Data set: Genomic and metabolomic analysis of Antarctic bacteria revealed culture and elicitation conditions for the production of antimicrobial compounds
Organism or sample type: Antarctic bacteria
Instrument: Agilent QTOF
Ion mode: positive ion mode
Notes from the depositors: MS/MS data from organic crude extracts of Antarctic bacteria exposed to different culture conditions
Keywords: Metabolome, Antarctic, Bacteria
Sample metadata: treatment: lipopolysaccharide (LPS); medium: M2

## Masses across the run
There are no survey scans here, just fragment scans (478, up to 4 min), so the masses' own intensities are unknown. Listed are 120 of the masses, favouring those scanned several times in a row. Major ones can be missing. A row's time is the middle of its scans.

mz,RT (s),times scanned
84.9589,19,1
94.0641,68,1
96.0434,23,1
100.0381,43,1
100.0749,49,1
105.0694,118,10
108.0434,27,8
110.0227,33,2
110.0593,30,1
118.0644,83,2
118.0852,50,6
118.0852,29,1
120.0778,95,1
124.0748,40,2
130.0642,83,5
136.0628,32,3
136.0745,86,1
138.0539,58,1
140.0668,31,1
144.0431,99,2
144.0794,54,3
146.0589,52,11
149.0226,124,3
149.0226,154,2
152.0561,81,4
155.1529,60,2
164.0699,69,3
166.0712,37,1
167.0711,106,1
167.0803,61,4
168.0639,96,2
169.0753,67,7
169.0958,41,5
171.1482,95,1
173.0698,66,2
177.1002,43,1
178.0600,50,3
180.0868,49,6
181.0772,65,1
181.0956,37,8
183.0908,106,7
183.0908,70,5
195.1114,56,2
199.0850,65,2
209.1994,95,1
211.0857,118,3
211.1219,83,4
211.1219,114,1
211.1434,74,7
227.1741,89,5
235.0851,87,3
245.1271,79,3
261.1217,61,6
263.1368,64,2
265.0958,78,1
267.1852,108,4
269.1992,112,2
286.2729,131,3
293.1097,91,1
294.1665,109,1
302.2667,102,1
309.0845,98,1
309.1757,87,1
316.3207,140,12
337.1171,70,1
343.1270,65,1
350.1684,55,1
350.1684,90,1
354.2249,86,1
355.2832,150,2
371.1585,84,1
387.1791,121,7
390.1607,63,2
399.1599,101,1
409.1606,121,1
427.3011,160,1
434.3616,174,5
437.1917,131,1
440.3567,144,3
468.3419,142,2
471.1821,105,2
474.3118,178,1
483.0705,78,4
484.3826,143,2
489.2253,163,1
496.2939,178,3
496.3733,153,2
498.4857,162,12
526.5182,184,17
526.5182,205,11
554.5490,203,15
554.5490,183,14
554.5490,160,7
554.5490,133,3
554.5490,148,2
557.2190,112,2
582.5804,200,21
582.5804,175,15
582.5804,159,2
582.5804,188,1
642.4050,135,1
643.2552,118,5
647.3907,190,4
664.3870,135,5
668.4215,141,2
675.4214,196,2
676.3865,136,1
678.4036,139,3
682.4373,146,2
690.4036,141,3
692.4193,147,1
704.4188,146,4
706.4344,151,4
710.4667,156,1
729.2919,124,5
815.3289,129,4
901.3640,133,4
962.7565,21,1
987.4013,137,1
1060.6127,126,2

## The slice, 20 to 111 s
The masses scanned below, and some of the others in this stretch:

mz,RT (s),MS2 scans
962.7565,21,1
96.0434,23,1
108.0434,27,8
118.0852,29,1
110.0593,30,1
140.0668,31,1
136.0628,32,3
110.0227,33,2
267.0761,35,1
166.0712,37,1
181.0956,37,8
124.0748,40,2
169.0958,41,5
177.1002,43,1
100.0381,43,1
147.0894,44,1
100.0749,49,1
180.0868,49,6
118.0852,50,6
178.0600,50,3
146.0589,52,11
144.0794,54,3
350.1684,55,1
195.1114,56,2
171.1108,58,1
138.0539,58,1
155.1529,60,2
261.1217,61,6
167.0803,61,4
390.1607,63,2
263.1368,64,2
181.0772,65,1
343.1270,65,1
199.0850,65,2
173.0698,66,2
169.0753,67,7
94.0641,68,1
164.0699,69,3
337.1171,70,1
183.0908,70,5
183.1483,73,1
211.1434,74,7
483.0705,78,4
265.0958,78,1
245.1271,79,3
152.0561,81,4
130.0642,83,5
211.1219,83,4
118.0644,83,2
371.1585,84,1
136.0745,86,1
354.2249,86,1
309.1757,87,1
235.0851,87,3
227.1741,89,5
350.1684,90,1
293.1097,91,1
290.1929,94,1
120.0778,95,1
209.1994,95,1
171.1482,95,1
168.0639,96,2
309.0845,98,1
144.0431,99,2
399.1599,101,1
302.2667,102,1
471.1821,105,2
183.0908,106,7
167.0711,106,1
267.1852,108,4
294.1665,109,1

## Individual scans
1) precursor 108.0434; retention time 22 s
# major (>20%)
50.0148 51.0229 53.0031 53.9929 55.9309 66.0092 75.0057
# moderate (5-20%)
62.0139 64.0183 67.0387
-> Likely formula C6H5NO ([M+H]+, ion C6H6NO+). This scan alone may not settle the call.
Peak formulas, by exact mass: 64.0183: C4H2N+ (C2H4O lost); 53.0031: C3HO+ (C3H5N lost); 51.0229: C4H3+ (C2H3NO lost)

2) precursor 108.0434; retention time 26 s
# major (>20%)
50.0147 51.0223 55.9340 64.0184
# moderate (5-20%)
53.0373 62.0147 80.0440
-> Likely formula C6H5NO ([M+H]+, ion C6H6NO+). This scan alone may not settle the call.
Peak formulas, by exact mass: 64.0184: C4H2N+ (C2H4O lost); 53.0373: C4H5+ (C2HNO lost); 51.0223: C4H3+ (C2H3NO lost)
Candidates for C6H5NO [M+H]+, with the chance of each: Nitrosobenzene, O=Nc1ccccc1, p=0.35; Pyridine-2-carbaldehyde, O=Cc1ccccn1, p=0.06; Pyridine-3-carbaldehyde, O=Cc1cccnc1, p=0.04; not listed, p=0.55

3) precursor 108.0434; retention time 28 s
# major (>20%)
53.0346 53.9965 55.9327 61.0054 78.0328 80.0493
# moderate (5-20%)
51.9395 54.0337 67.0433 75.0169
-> Ion formula C6H6NO+; adduct and structure open. This scan alone may not settle the call. Much of the strong signal is not assigned to this ion.

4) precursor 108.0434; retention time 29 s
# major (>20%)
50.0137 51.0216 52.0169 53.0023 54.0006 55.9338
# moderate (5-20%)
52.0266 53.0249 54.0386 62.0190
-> Ion formula C6H6NO+; adduct and structure open. This scan alone may not settle the call. Much of the strong signal is not assigned to this ion.

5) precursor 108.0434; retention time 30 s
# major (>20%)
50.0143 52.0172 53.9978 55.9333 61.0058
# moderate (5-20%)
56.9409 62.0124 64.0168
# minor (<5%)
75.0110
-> Likely formula C6H5NO ([M+H]+, ion C6H6NO+).
Peak formulas, by exact mass: 64.0168: C4H2N+ (C2H4O lost); 53.9978: C2NO+ (C4H6 lost); 52.0172: C3H2N+ (C3H4O lost)
Candidates for C6H5NO [M+H]+, with the chance of each: Pyridine-3-carbaldehyde, O=Cc1cccnc1, p=0.17; not listed, p=0.83

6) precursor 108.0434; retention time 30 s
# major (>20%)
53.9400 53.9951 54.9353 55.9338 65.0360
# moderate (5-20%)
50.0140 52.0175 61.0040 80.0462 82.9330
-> Tentative composition C6H6NO+. This scan alone may not settle the call. Much of the strong signal is not assigned to this ion.

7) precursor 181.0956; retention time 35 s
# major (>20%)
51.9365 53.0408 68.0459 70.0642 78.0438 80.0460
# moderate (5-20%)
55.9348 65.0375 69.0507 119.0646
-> Ion formula C9H13N2O2+; adduct and structure open. This scan alone may not settle the call.

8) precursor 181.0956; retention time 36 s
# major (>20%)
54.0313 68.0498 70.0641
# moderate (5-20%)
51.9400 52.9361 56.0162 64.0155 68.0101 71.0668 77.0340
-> Ion formula C9H13N2O2+; adduct and structure open. This scan alone may not settle the call.
Peak formulas, by exact mass: 70.0641: C4H8N+; 68.0498: C4H6N+

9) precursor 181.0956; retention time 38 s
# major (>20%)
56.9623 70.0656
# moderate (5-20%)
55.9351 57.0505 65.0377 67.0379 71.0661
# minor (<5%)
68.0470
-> Ion formula C9H13N2O2+; adduct and structure open. This scan alone may not settle the call.
Peak formulas, by exact mass: 70.0656: C4H8N+; 65.0377: C5H5+

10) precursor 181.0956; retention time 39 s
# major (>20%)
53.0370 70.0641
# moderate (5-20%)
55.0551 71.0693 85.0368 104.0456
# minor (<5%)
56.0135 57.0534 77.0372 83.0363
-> Ion formula C9H13N2O2+; adduct and structure open. This scan alone may not settle the call.
Peak formulas, by exact mass: 70.0641: C4H8N+; 55.0551: C4H7+; 53.0370: C4H5+

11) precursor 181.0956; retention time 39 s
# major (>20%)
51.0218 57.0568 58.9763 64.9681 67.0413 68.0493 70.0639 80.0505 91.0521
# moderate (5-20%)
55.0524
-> Tentative composition C9H13N2O2+. This scan alone may not settle the call.
Peak formulas, by exact mass: 80.0505: C5H6N+; 70.0639: C4H8N+; 68.0493: C4H6N+; 55.0524: C4H7+; 51.0218: C4H3+

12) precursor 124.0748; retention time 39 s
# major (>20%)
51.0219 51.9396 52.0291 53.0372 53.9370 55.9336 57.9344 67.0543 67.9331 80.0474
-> Tentative composition C7H10NO+.
Peak formulas, by exact mass: 67.0543: C5H7+ (C2H3NO lost); 53.0372: C4H5+ (C3H5NO lost); 51.0219: C4H3+ (C3H7NO lost)

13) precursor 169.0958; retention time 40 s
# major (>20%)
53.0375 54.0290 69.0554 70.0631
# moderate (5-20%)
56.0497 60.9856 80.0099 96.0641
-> Ion formula C8H13N2O2+; adduct and structure open. This scan alone may not settle the call. Much of the strong signal is not assigned to this ion.

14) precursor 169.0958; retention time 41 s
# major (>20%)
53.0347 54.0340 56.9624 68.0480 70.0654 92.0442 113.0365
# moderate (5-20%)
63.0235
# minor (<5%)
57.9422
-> Tentative composition C8H13N2O2+.
Peak formulas, by exact mass: 70.0654: C4H8N+ (C4H5NO2 lost); 68.0480: C4H6N+; 63.0235: C5H3+; 54.0340: C3H4N+

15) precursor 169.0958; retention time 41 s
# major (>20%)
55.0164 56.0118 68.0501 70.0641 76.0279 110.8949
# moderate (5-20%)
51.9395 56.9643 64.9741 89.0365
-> Likely formula C8H12N2O2 ([M+H]+, ion C8H13N2O2+).
Peak formulas, by exact mass: 70.0641: C4H8N+ (C4H5NO2 lost); 68.0501: C4H6N+; 56.0118: C2H2NO+; 55.0164: C3H3O+

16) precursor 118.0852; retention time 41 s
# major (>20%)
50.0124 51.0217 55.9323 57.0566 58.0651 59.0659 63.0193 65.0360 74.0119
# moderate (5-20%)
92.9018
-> Ion formula C5H12NO2+; adduct and structure open. This scan alone may not settle the call. Much of the strong signal is not assigned to this ion.

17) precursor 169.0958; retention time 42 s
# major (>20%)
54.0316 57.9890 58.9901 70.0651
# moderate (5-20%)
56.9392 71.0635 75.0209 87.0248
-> Likely formula C8H12N2O2 ([M+H]+, ion C8H13N2O2+). Much of the strong signal is not assigned to this ion.

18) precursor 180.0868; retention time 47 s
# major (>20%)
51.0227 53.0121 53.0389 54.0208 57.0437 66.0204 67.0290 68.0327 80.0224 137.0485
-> Likely formula C7H9N5O ([M+H]+, ion C7H10N5O+).
Peak formulas, by exact mass: 80.0224: C3H2N3+; 67.0290: C3H3N2+; 57.0437: C2H5N2+; 53.0389: C4H5+; 53.0121: C2HN2+; 51.0227: C4H3+
Candidates for C7H9N5O [M+H]+, with the chance of each: CN(C)c1nc2nc[nH]c2c(=O)[nH]1, p=0.15; not listed, p=0.85

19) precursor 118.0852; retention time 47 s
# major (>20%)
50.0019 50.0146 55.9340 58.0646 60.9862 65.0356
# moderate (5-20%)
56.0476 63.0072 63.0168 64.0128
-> Ion formula C5H12NO2+; adduct and structure open. Much of the strong signal is not assigned to this ion.

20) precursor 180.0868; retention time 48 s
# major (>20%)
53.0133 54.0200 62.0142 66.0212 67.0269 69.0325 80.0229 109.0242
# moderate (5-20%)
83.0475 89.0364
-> Likely formula C7H9N5O ([M+H]+, ion C7H10N5O+).
Peak formulas, by exact mass: 80.0229: C3H2N3+; 69.0325: C4H5O+; 53.0133: C2HN2+
Candidates for C7H9N5O [M+H]+, with the chance of each: CN(C)c1nc2nc[nH]c2c(=O)[nH]1, p=0.17; 1-methyl-2-(methylamino)-7H-purin-6-one, CNc1nc2nc[nH]c2c(=O)n1C, p=0.07; Cn1cnc2c1c(O)nc(=N)n2C, p=0.06; not listed, p=0.70

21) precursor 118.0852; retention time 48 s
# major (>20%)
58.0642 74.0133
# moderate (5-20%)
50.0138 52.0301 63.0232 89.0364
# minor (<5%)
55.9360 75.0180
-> Tentative composition C5H12NO2+. Likely class: Carboxylic acids and derivatives.
Peak formulas, by exact mass: 58.0642: C3H8N+ (C2H4O2 lost)

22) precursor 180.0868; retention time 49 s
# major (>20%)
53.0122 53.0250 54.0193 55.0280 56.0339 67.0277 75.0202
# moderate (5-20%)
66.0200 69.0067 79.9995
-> Likely formula C7H9N5O ([M+H]+, ion C7H10N5O+).
Peak formulas, by exact mass: 69.0067: C2HN2O+; 67.0277: C3H3N2+; 55.0280: C2H3N2+; 53.0122: C2HN2+
Candidates, with the chance of each: 7-Ethyl-guanine, CC[n+]1c[nH]c2nc(N)[nH]c(=O)c21 as [M+H]+, p=0.12; CN(C)c1nc2nc[nH]c2c(=O)[nH]1 as [M+H]+, p=0.10; N2-Ethyl-guanine, CCNc1nc2nc[nH]c2c(=O)[nH]1 as [M+H]+, p=0.03; 2-amino-9-ethyl-1,7-dihydropurin-9-ium-6-one, CC[n+]1c[nH]c2c(=O)[nH]c(N)nc21 as [M+H]+, p=0.03; not listed, p=0.72

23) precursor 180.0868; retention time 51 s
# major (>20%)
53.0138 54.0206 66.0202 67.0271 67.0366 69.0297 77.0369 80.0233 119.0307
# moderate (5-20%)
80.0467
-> Likely formula C7H9N5O ([M+H]+, ion C7H10N5O+). This scan alone may not settle the call.
Peak formulas, by exact mass: 80.0233: C3H2N3+; 53.0138: C2HN2+
Candidates, with the chance of each: 7-Ethyl-guanine, CC[n+]1c[nH]c2nc(N)[nH]c(=O)c21 as [M+H]+, p=0.11; CN(C)c1nc2nc[nH]c2c(=O)[nH]1 as [M+H]+, p=0.09; N2-Ethyl-guanine, CCNc1nc2nc[nH]c2c(=O)[nH]1 as [M+H]+, p=0.03; 2-amino-9-ethyl-1,7-dihydropurin-9-ium-6-one, CC[n+]1c[nH]c2c(=O)[nH]c(N)nc21 as [M+H]+, p=0.03; not listed, p=0.74

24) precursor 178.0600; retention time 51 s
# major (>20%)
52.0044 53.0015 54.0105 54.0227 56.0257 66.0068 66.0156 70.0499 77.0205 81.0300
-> Tentative composition C8H8N3O2+. This scan alone may not settle the call.

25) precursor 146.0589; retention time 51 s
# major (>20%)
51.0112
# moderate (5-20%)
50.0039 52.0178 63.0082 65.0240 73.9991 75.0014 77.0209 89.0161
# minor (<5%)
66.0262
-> Tentative composition C9H8NO+.
Peak formulas, by exact mass: 52.0178: C3H2N+ (C6H6O lost); 50.0039: C3N+ (C6H8O lost)

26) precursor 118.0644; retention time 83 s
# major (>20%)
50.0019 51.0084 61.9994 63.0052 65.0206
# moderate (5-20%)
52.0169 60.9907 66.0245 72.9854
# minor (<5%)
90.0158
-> Ion formula C8H8N+; adduct and structure open. This scan alone may not settle the call. Much of the strong signal is not assigned to this ion.

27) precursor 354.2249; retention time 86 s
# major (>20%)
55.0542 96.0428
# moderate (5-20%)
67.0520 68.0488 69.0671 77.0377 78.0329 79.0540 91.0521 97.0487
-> By mass alone: 55.0542 C4H7+. Formula candidates: C19H32NO5+ 0.30.

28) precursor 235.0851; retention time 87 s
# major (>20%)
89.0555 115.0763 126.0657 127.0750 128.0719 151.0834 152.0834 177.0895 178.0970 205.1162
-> Tentative composition C13H12N2NaO+. This scan alone may not settle the call. Much of the strong signal is not assigned to this ion.

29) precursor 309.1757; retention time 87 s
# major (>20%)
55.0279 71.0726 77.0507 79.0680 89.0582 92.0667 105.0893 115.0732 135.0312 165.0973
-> By mass alone: 105.0893 C5H13O2+, 89.0582 C4H9O2+, 55.0279 C2H3N2+. Commonly read as 89.0582 (polyethylene glycol unit), though other structures fit.

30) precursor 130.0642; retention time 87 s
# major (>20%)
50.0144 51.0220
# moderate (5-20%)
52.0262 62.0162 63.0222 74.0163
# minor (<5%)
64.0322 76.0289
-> [M+H]+, C9H7N, c1ccc2ncccc2c1, Quinoline [level 2].
Peak formulas, by exact mass: 63.0222: C5H3+ (C4H5N lost); 51.0220: C4H3+ (C5H5N lost)

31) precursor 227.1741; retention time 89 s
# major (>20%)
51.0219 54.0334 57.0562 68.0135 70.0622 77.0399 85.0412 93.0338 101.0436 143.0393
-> Tentative composition C12H23N2O2+. This scan alone may not settle the call. Much of the strong signal is not assigned to this ion.

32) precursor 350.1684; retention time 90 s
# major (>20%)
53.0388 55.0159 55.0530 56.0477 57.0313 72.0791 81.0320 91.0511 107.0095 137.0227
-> By mass alone: 72.0791 C4H10N+, 56.0477 C3H6N+, 55.0530 C4H7+, 53.0388 C4H5+. Formula candidates: C17H24N3O5+ 0.10.

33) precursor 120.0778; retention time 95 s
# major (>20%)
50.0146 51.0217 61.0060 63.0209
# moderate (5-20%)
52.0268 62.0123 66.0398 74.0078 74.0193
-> Tentative composition C6H11NNa+.
Candidates for C6H11N [M+Na]+, with the chance of each: Diallylamine, C=CCNCC=C, p=0.27; not listed, p=0.73

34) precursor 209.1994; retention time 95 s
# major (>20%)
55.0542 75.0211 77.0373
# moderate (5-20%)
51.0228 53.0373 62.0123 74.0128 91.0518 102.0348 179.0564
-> Ion formula C13H25N2+; adduct and structure open. This scan alone may not settle the call.
Peak formulas, by exact mass: 77.0373: C6H5+; 55.0542: C4H7+; 53.0373: C4H5+; 51.0228: C4H3+

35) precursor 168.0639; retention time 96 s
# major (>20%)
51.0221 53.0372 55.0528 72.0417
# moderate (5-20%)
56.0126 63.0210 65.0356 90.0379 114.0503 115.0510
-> Ion formula C8H10NO3+; adduct and structure open.
Peak formulas, by exact mass: 56.0126: C2H2NO+; 55.0528: C4H7+; 53.0372: C4H5+; 51.0221: C4H3+

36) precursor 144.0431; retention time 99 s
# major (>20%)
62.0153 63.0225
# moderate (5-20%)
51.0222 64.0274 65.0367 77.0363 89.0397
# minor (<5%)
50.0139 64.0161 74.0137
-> Ion formula C9H6NO+; adduct and structure open.
Peak formulas, by exact mass: 89.0397: C7H5+ (C2HNO lost); 63.0225: C5H3+ (C4H3NO lost); 51.0222: C4H3+ (C5H3NO lost)

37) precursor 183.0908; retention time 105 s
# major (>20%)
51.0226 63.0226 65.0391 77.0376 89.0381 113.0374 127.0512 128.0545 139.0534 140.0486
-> Likely formula C12H10N2 ([M+H]+, ion C12H11N2+).
Peak formulas, by exact mass: 140.0486: C10H6N+ (C2H5N lost); 139.0534: C11H7+ (CH4N2 lost); 113.0374: C9H5+ (C3H6N2 lost); 89.0381: C7H5+ (C5H6N2 lost); 77.0376: C6H5+; 65.0391: C5H5+; 63.0226: C5H3+; 51.0226: C4H3+
Candidates for C12H10N2 [M+H]+, with the chance of each: 5,10-dihydrophenazine, c1ccc2c(c1)Nc1ccccc1N2, p=0.07; 9H-carbazol-3-amine, Nc1ccc2[nH]c3ccccc3c2c1, p=0.05; not listed, p=0.88

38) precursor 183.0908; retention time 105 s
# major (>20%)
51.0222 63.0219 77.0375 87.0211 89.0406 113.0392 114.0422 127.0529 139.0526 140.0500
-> Likely formula C12H10N2 ([M+H]+, ion C12H11N2+).
Peak formulas, by exact mass: 140.0500: C10H6N+ (C2H5N lost); 139.0526: C11H7+ (CH4N2 lost); 127.0529: C10H7+ (C2H4N2 lost); 113.0392: C9H5+ (C3H6N2 lost); 77.0375: C6H5+; 63.0219: C5H3+; 51.0222: C4H3+
Candidates for C12H10N2 [M+H]+, with the chance of each: 5,10-dihydrophenazine, c1ccc2c(c1)Nc1ccccc1N2, p=0.07; 9H-carbazol-3-amine, Nc1ccc2[nH]c3ccccc3c2c1, p=0.05; not listed, p=0.88

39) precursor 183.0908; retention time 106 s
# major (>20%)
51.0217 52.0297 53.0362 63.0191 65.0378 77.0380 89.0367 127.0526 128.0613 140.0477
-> Likely formula C12H10N2 ([M+H]+, ion C12H11N2+).
Peak formulas, by exact mass: 140.0477: C10H6N+ (C2H5N lost); 127.0526: C10H7+ (C2H4N2 lost); 89.0367: C7H5+ (C5H6N2 lost); 77.0380: C6H5+; 65.0378: C5H5+; 51.0217: C4H3+

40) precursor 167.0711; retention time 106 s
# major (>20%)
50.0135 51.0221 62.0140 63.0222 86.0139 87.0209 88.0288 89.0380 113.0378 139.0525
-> Formula candidates: C9H11O3+ 0.35.

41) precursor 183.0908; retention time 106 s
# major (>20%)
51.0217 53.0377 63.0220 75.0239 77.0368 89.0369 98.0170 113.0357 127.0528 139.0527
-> Likely formula C12H10N2 ([M+H]+, ion C12H11N2+).
Peak formulas, by exact mass: 139.0527: C11H7+ (CH4N2 lost); 127.0528: C10H7+ (C2H4N2 lost); 89.0369: C7H5+ (C5H6N2 lost); 77.0368: C6H5+; 63.0220: C5H3+; 53.0377: C4H5+; 51.0217: C4H3+
Candidates for C12H10N2 [M+H]+, with the chance of each: 5,10-dihydrophenazine, c1ccc2c(c1)Nc1ccccc1N2, p=0.07; 9H-carbazol-3-amine, Nc1ccc2[nH]c3ccccc3c2c1, p=0.05; not listed, p=0.88

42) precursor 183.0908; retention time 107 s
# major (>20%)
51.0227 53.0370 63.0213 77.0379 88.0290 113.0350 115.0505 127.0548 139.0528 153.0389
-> Likely formula C12H10N2 ([M+H]+, ion C12H11N2+).
Peak formulas, by exact mass: 139.0528: C11H7+ (CH4N2 lost); 127.0548: C10H7+ (C2H4N2 lost); 77.0379: C6H5+; 63.0213: C5H3+; 53.0370: C4H5+; 51.0227: C4H3+
Candidates for C12H10N2 [M+H]+, with the chance of each: 5,10-dihydrophenazine, c1ccc2c(c1)Nc1ccccc1N2, p=0.07; 9H-carbazol-3-amine, Nc1ccc2[nH]c3ccccc3c2c1, p=0.05; not listed, p=0.88

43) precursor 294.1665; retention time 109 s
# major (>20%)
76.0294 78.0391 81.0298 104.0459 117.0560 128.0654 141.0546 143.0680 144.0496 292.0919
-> Tentative composition C14H25NNaO4+. Another ion of the same compound would help confirm this.
Peak formulas, by exact mass: 143.0680: C5H12NaO3+; 141.0546: C7H9O3+; 104.0459: C5H7NNa+; 81.0298: C3H6NaO+

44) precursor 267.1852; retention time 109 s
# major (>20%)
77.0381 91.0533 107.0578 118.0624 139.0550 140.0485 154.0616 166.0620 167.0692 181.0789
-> Ion formula C18H23N2+; adduct and structure open. This scan alone may not settle the call. Much of the strong signal is not assigned to this ion.

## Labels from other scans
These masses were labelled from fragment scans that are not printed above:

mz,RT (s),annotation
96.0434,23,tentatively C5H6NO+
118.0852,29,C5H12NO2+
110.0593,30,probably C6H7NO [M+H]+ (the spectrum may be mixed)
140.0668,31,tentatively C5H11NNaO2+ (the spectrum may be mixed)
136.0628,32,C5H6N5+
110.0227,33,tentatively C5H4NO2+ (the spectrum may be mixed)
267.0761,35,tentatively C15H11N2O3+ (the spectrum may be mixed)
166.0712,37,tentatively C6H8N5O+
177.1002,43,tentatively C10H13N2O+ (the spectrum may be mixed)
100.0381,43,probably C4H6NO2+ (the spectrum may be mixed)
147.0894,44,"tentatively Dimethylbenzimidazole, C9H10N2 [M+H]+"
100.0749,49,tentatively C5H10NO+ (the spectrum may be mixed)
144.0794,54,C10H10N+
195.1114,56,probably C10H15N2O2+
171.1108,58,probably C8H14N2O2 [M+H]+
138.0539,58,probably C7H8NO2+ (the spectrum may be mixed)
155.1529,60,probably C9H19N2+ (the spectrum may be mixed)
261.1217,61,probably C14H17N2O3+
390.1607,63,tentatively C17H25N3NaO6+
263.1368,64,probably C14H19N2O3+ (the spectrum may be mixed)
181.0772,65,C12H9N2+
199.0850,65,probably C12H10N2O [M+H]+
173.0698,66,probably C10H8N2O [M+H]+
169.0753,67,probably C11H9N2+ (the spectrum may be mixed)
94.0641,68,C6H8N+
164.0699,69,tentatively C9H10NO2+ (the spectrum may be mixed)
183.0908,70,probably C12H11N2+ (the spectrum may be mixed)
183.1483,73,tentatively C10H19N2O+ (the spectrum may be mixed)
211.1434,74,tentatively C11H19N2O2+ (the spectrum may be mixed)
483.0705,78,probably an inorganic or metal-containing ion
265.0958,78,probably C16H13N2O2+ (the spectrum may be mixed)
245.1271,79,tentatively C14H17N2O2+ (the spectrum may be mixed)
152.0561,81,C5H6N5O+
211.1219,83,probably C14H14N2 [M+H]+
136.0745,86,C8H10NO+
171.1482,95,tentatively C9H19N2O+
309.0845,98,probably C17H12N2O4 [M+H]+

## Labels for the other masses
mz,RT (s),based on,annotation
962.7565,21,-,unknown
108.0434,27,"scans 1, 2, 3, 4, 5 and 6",probably C6H5NO [M+H]+
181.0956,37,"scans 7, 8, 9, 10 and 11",probably C9H13N2O2+
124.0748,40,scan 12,tentatively C7H10NO+
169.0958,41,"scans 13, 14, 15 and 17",probably C8H12N2O2 [M+H]+
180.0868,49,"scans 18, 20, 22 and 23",probably C7H9N5O [M+H]+
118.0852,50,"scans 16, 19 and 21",probably C5H12NO2+ (the spectrum may be mixed)
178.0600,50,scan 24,tentatively C8H8N3O2+
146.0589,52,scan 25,tentatively C9H8NO+
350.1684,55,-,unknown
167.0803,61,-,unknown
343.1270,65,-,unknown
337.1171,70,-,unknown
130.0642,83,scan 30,"putatively Quinoline, C9H7N [M+H]+"
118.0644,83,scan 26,probably C8H8N+ (the spectrum may be mixed)
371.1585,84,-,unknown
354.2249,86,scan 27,unknown
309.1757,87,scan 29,unknown
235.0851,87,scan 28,tentatively C13H12N2NaO+ (the spectrum may be mixed)
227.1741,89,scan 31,tentatively C12H23N2O2+ (the spectrum may be mixed)
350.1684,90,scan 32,unknown
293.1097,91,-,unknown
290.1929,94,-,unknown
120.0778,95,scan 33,tentatively C6H11NNa+
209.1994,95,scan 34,probably C13H25N2+
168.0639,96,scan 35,C8H10NO3+
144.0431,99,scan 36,C9H6NO+
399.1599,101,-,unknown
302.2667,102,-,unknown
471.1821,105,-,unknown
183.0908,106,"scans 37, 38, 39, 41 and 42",probably C12H10N2 [M+H]+
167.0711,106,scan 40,unknown
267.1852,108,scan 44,probably C18H23N2+ (the spectrum may be mixed)
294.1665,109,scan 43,tentatively C14H25NNaO4+